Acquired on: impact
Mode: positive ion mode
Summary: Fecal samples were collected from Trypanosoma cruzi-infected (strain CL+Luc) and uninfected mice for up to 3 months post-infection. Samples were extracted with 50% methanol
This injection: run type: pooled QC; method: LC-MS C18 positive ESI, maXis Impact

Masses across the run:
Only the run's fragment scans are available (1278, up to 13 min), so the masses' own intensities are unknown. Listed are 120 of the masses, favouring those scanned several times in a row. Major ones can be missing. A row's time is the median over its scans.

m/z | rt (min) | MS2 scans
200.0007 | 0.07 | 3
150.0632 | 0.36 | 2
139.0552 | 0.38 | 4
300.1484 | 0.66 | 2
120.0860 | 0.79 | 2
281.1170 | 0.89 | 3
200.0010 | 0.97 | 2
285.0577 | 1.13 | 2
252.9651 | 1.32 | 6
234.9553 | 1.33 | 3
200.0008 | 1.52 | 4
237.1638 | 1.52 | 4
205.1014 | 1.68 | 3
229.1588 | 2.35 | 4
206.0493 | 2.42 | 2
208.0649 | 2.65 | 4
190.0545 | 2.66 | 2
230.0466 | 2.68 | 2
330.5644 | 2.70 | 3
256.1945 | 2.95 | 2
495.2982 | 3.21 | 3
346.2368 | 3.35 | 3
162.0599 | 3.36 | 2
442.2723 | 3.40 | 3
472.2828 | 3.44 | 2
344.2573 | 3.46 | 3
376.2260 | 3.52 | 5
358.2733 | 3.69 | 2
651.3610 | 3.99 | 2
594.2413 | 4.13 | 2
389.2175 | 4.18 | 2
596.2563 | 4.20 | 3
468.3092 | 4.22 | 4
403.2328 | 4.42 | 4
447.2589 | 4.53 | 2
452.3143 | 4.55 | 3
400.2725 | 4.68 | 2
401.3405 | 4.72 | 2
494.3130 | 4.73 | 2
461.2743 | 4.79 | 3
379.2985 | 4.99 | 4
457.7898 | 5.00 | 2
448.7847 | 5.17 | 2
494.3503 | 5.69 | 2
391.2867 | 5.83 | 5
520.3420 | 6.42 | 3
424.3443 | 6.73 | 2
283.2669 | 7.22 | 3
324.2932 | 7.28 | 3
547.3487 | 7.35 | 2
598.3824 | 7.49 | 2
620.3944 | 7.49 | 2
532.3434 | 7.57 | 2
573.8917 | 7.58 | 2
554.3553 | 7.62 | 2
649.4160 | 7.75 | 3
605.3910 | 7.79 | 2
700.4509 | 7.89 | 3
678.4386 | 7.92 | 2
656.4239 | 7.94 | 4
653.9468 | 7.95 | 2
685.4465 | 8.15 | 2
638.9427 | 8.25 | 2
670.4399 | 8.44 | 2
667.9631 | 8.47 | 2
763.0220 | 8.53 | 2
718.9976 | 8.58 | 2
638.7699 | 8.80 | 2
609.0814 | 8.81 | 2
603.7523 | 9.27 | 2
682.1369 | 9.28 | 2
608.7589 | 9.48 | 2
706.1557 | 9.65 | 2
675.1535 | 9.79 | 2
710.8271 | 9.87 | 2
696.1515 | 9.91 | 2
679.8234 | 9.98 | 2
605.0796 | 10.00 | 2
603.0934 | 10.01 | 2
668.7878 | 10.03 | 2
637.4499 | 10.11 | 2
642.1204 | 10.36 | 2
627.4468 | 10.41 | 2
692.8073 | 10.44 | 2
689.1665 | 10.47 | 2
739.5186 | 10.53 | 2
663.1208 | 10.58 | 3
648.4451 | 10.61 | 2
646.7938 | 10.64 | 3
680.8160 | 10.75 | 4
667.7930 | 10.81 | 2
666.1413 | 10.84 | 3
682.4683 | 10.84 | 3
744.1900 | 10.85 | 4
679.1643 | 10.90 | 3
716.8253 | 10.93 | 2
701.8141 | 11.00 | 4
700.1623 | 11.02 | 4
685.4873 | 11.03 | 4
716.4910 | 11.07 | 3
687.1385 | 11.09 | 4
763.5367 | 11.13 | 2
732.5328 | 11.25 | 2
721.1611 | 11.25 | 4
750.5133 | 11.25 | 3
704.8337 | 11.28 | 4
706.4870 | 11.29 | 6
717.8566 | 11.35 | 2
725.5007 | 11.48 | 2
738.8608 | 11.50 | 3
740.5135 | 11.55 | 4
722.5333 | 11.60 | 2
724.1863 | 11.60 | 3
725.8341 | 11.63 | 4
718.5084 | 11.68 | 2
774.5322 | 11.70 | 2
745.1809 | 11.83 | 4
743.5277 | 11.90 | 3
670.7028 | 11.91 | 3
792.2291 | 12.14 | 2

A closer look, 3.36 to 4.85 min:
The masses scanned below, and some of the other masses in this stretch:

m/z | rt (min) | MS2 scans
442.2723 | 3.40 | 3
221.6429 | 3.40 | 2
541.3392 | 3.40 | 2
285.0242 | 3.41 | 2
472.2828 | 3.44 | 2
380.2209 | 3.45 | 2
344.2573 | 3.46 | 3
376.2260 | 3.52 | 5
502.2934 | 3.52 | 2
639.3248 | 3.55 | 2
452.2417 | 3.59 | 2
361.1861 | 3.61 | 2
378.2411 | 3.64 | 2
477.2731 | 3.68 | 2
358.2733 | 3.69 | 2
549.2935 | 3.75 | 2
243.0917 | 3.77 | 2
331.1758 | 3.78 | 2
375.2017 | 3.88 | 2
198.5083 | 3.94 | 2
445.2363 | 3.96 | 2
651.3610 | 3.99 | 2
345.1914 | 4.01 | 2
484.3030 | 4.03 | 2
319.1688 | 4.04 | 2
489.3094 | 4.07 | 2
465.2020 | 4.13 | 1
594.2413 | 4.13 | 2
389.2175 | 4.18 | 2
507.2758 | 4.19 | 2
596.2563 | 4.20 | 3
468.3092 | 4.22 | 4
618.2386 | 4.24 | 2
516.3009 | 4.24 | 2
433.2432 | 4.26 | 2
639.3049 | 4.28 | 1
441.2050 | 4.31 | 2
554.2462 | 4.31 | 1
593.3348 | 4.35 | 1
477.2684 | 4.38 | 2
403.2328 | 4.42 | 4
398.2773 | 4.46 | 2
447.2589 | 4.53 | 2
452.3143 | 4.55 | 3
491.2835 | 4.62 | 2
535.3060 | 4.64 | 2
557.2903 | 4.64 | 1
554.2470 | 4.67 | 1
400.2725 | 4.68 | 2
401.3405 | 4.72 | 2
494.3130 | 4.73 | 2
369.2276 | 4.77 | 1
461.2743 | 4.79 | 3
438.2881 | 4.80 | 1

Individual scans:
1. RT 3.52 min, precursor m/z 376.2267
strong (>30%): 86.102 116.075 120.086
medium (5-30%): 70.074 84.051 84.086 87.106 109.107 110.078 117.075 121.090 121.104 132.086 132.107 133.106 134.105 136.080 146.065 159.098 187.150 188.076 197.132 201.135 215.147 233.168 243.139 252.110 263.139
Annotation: Composition C20H30N3O4+; not identified further. A better scan would help confirm this. Much of the strong signal is not assigned to this ion.

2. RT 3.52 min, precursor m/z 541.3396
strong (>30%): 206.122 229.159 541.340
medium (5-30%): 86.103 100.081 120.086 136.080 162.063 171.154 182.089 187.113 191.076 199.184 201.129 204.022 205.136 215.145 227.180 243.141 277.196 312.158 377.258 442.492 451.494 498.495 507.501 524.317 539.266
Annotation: Best ion formula, uncertain: C30H45N4O5+. A better scan would help confirm this.

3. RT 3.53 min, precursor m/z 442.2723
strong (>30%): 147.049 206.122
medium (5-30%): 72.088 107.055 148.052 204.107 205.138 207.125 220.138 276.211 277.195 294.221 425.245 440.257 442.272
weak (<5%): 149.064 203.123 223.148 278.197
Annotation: Composition C25H36N3O4+; not identified further. A better scan would help confirm this. Much of the strong signal is not assigned to this ion.

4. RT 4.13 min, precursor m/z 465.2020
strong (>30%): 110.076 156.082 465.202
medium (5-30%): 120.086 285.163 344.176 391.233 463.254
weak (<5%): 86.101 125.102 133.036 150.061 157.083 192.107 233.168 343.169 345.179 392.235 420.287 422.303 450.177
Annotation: Composition C24H30N2NaO6+; not identified further. Another ion of the same compound would help confirm this.

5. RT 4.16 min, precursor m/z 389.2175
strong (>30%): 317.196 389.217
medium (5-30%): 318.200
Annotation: C17H34NaO8+; most likely C17H34O8 as [M+Na]+. No structure assigned. A better scan would help confirm this.
Chance of each structure for C17H34O8 [M+Na]+: 0.23 CCCCOCCOCCOCCOCCOCCOCCC(=O)O; 0.77 not listed

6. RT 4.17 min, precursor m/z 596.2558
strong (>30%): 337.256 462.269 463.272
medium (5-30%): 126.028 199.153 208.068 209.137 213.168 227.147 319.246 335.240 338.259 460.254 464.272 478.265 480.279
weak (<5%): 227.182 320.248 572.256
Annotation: [M+H]+ of C26H45NO10S2; a weak lead is 3-Sulfocholyltaurine, CC(CCC(=O)NCCS(=O)(=O)O)C1CCC2C3C(O)CC4CC(OS(=O)(=O)O)CCC4(C)C3CC(O)C12C or something close to it.
Peak formulas, by exact mass: 199.153 = C12H23S+; 209.137 = C13H21S+; 213.168 = C13H25S+; 227.147 = C13H23OS+
Chance of each structure for C26H45NO10S2 [M+H]+: 0.40 3-Sulfocholyltaurine, CC(CCC(=O)NCCS(=O)(=O)O)C1CCC2C3C(O)CC4CC(OS(=O)(=O)O)CCC4(C)C3CC(O)C12C; 0.13 CC(CCC(=O)NCCS(=O)(=O)O)C1CCC2C3C(OS(=O)(=O)O)CC4CC(O)CCC4(C)C3CC(O)C12C; 0.06 CC(CCC(=O)NCCS(=O)(=O)O)C1CCC2C3C(OS(=O)(=O)O)C(O)C4CC(O)CCC4(C)C3CCC12C; 0.41 not listed

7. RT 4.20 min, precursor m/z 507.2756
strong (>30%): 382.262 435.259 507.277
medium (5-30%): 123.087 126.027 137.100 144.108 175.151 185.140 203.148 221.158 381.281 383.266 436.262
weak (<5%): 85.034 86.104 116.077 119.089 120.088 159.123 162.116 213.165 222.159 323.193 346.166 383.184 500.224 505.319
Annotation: Best ion formula, uncertain: C23H43N2O8S+.
Peak formulas, by exact mass: 119.089 = C6H15S+; 203.148 = C11H23OS+; 213.165 = C16H21+; 221.158 = C11H25O2S+; 383.184 = C15H31N2O7S+; 435.259 = C20H39N2O6S+ (C3H4O2 lost)

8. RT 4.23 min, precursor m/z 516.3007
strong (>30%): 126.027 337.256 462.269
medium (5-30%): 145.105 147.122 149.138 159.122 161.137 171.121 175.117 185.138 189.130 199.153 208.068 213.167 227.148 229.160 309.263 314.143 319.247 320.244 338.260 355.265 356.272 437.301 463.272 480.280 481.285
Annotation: Composition C26H46NO7S+; not identified further.
Peak formulas, by exact mass: 145.105 = C8H17S+; 147.122 = C8H19S+; 159.122 = C9H19S+; 161.137 = C9H21S+; 171.121 = C10H19S+; 175.117 = C9H19OS+; 185.138 = C11H21S+; 189.130 = C10H21OS+; 199.153 = C12H23S+; 213.167 = C13H25S+; 227.148 = C13H23OS+; 229.160 = C16H21O+; 309.263 = C20H37S+; 314.143 = C15H24NO4S+; 355.265 = C24H35O2+; 462.269 = C26H40NO4S+ (3 H2O lost); 480.280 = C26H42NO5S+ (2 H2O lost)

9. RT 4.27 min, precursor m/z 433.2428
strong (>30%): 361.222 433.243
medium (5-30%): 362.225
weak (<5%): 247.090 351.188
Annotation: C19H38NaO9+; most likely C19H38O9 as [M+Na]+. No structure assigned.
Chance of each structure for C19H38O9 [M+Na]+: 0.23 CCCCOCCOCCOCCOCCOCCOCCOCCC(=O)O; 0.77 not listed

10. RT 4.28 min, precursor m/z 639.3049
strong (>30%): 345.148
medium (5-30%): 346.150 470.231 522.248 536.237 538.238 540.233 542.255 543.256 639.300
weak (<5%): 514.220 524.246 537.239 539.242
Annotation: C33H43N4O9+; most likely C33H42N4O9 as [M+H]+. No structure assigned. A better scan would help confirm this.
Peak formulas, by exact mass: 470.231 = C25H32N3O6+; 514.220 = C26H32N3O8+; 536.237 = C29H34N3O7+; 538.238 = C32H32N3O5+; 540.233 = C28H34N3O8+ (C5H9NO lost); 542.255 = C28H36N3O8+ (C5H7NO lost); 639.300 = C33H43N4O9+ (precursor)

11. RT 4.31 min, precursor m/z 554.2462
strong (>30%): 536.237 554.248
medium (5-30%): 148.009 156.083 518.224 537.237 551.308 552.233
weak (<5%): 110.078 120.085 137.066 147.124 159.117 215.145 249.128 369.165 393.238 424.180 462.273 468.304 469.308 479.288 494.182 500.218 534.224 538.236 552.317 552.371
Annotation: Mass differences fit H2O to 536.237, 2 H2O to 518.224, 3 H2O to 500.218. Fragments with one fitting formula: 156.083 C11H10N+, 147.124 C5H15N4O+. No confident formula. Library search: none.

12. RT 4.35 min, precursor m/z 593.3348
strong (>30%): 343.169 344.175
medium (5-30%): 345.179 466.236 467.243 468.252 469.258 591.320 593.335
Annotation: C33H45N4O6+; most likely C33H44N4O6 as [M+H]+. No structure assigned.
Peak formulas, by exact mass: 467.243 = C28H35O6+; 468.252 = C26H34N3O5+; 469.258 = C28H37O6+; 593.335 = C33H45N4O6+ (precursor)
Chance of each structure for C33H44N4O6 [M+H]+: 0.12 CCC1=C(C)C(=O)NC1CC1=NC(=Cc2[nH]c(CC3NC(=O)C(CC)C3C)c(C)c2CCC(=O)O)C(CCC(=O)O)=C1C (in silico); 0.04 CCC=C(C)C(Cc1[nH]c(C=C2N=C(CC3NC(=O)C(C)=C3CC)C(C)=C2CCC(=O)O)c(CCC(=O)O)c1C)NC=O; 0.84 not listed

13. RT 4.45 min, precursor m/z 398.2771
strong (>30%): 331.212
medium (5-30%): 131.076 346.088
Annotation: C18H40NO8+; most likely C18H36O8 as [M+NH4]+. No structure assigned. Another ion of the same compound would help confirm this.
Peak formulas, by exact mass: 331.212 = C17H31O6+

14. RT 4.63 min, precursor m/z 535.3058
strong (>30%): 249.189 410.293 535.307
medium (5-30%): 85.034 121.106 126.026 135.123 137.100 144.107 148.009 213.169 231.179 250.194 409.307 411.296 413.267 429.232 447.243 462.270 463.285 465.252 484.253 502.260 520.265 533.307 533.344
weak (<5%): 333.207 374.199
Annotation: Best ion formula, uncertain: C25H47N2O8S+.
Peak formulas, by exact mass: 213.169 = C13H25S+; 231.179 = C13H27OS+; 333.207 = C15H29N2O6+; 374.199 = C18H32NO5S+; 409.307 = C23H41N2O4+; 447.243 = C22H39O7S+ (C3H8N2O lost); 465.252 = C22H41O8S+ (C3H6N2 lost); 535.307 = C25H47N2O8S+ (precursor)
Chance of each structure for C25H46N2O8S [M+H]+: 0.22 C[N+](C)(C)CC(CC(=O)[O-])OC(=O)CCCCCCCC=CCCCCCC(=O)NCCS(=O)(=O)O (in silico); 0.78 not listed

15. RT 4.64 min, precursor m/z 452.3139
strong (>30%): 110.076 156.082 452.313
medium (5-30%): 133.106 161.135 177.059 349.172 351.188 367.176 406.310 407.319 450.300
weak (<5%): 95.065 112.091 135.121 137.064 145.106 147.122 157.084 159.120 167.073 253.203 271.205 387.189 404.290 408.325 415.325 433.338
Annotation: Best ion formula, uncertain: C24H42N3O5+.

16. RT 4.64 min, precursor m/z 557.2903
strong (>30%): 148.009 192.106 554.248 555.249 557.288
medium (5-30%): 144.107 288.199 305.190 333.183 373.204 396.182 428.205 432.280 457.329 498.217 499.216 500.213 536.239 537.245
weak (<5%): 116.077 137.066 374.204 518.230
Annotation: Best ion formula, uncertain: C25H46N2NaO8S+. Another ion of the same compound would help confirm this.

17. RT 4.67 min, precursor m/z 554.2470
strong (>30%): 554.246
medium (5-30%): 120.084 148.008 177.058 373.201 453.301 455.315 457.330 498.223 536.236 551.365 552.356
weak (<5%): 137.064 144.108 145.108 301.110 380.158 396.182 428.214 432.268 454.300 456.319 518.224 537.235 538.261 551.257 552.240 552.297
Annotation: Mass differences fit H2O to 536.236, 2 H2O to 518.224. Fragments with one fitting formula: 145.108 C5H13N4O+. No confident formula. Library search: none.

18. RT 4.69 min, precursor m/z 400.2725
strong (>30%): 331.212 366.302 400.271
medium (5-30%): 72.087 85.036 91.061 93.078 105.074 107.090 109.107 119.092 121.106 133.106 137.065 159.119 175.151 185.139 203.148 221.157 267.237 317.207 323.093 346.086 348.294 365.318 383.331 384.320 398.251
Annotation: Best ion formula, uncertain: C21H38NO6+.

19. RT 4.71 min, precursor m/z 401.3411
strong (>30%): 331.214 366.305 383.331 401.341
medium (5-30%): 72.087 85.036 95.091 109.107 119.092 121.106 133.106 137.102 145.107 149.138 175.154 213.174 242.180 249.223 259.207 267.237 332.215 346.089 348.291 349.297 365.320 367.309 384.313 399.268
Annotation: C22H45N2O4+; most likely C22H44N2O4 as [M+H]+. No structure assigned.

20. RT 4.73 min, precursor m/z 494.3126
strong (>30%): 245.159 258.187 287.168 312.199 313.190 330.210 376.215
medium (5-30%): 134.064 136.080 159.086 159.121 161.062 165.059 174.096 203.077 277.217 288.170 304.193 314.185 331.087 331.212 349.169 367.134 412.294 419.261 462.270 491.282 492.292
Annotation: Best ion formula, uncertain: C27H44NO7+. This spectrum alone may not be enough to confirm it.

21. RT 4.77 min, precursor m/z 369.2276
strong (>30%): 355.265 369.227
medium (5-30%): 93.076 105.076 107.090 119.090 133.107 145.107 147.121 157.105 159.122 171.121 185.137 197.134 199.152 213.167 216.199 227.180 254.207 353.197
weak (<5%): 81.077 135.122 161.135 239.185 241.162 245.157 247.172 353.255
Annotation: Composition C18H34NaO6+; not identified further. Another ion of the same compound would help confirm this.

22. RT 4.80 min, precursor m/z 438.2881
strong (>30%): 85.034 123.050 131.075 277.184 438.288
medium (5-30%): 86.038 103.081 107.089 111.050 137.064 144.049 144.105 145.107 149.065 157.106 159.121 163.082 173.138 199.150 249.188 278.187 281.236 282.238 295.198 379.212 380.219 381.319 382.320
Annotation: Best ion formula, uncertain: C24H40NO6+. A better scan would help confirm this. Much of the strong signal is not assigned to this ion.

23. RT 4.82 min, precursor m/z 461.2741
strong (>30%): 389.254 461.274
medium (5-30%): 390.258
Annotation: C21H42NaO9+; most likely C21H42O9 as [M+Na]+. No structure assigned.
Chance of each structure for C21H42O9 [M+Na]+: 0.24 CC(O)COC(C)COC(C)COC(C)COC(C)COC(C)COCCC(=O)O; 0.11 CC(O)COC(C)COC(C)COC(C)COC(C)COC(C)COC(C)C(=O)O (in silico); 0.65 not listed

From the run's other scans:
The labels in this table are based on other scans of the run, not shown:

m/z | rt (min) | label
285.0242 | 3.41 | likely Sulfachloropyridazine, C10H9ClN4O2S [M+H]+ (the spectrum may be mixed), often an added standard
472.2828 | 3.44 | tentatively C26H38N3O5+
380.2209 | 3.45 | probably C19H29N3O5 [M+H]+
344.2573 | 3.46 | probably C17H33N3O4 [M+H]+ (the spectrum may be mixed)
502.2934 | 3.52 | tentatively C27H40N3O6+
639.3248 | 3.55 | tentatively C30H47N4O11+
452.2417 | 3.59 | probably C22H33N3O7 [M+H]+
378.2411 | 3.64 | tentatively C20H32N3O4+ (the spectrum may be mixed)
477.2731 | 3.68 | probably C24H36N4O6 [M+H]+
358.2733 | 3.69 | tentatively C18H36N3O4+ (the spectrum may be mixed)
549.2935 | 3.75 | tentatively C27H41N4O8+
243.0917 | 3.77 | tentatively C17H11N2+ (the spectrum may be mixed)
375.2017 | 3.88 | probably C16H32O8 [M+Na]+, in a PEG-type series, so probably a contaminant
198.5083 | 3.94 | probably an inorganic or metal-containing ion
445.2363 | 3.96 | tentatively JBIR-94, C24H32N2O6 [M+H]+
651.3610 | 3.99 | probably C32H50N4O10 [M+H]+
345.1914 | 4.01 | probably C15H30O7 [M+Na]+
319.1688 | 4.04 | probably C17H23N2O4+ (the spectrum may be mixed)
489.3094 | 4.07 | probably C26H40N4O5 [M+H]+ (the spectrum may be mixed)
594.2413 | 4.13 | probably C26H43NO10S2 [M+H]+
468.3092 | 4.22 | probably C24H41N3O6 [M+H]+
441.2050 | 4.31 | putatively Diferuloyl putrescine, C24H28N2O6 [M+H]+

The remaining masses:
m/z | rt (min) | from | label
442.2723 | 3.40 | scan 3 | probably C25H36N3O4+ (the spectrum may be mixed)
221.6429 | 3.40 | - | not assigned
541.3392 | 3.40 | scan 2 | tentatively C30H45N4O5+
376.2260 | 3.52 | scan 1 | probably C20H30N3O4+ (the spectrum may be mixed)
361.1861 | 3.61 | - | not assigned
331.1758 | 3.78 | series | likely an ethoxylated polymer, in a series 44.026 Da apart in neutral mass
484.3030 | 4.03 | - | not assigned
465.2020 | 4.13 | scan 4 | probably C24H30N2NaO6+
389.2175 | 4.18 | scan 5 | probably C17H34O8 [M+Na]+
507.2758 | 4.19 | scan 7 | tentatively C23H43N2O8S+
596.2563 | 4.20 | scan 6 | tentatively 3-Sulfocholyltaurine or an isomer, C26H45NO10S2 [M+H]+
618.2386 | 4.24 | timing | probably [M+Na]+ of the molecule that gives 596.2563 (tentatively 3-Sulfocholyltaurine or an isomer)
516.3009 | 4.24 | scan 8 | C26H46NO7S+
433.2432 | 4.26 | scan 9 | probably C19H38O9 [M+Na]+
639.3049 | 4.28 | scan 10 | probably C33H42N4O9 [M+H]+
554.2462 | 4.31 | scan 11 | not assigned
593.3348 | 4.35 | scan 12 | probably C33H44N4O6 [M+H]+
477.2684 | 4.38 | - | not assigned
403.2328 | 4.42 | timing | probably [M+Na]+ of the molecule that gives 398.2773 (C18H36O8)
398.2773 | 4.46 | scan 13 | probably C18H36O8 [M+NH4]+
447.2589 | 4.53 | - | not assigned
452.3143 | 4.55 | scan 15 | tentatively C24H42N3O5+
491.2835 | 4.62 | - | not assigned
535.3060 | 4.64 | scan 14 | tentatively C25H47N2O8S+
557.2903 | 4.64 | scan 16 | tentatively C25H46N2NaO8S+
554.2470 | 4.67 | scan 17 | not assigned
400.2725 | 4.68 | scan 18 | tentatively C21H38NO6+
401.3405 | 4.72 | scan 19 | probably C22H44N2O4 [M+H]+
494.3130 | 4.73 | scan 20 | tentatively C27H44NO7+
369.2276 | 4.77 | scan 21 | probably C18H34NaO6+
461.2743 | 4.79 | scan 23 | probably C21H42O9 [M+Na]+
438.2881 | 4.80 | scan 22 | tentatively C24H40NO6+ (the spectrum may be mixed)

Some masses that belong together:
- At 4.20 min, 2 masses probably come from one molecule, tentatively 3-Sulfocholyltaurine or an isomer (C26H45NO10S2): 596.2563 [M+H]+ and 618.2386 [M+Na]+.
- At 4.46 min, 2 masses probably come from one molecule, C18H36O8: 398.2773 [M+NH4]+ and 403.2328 [M+Na]+.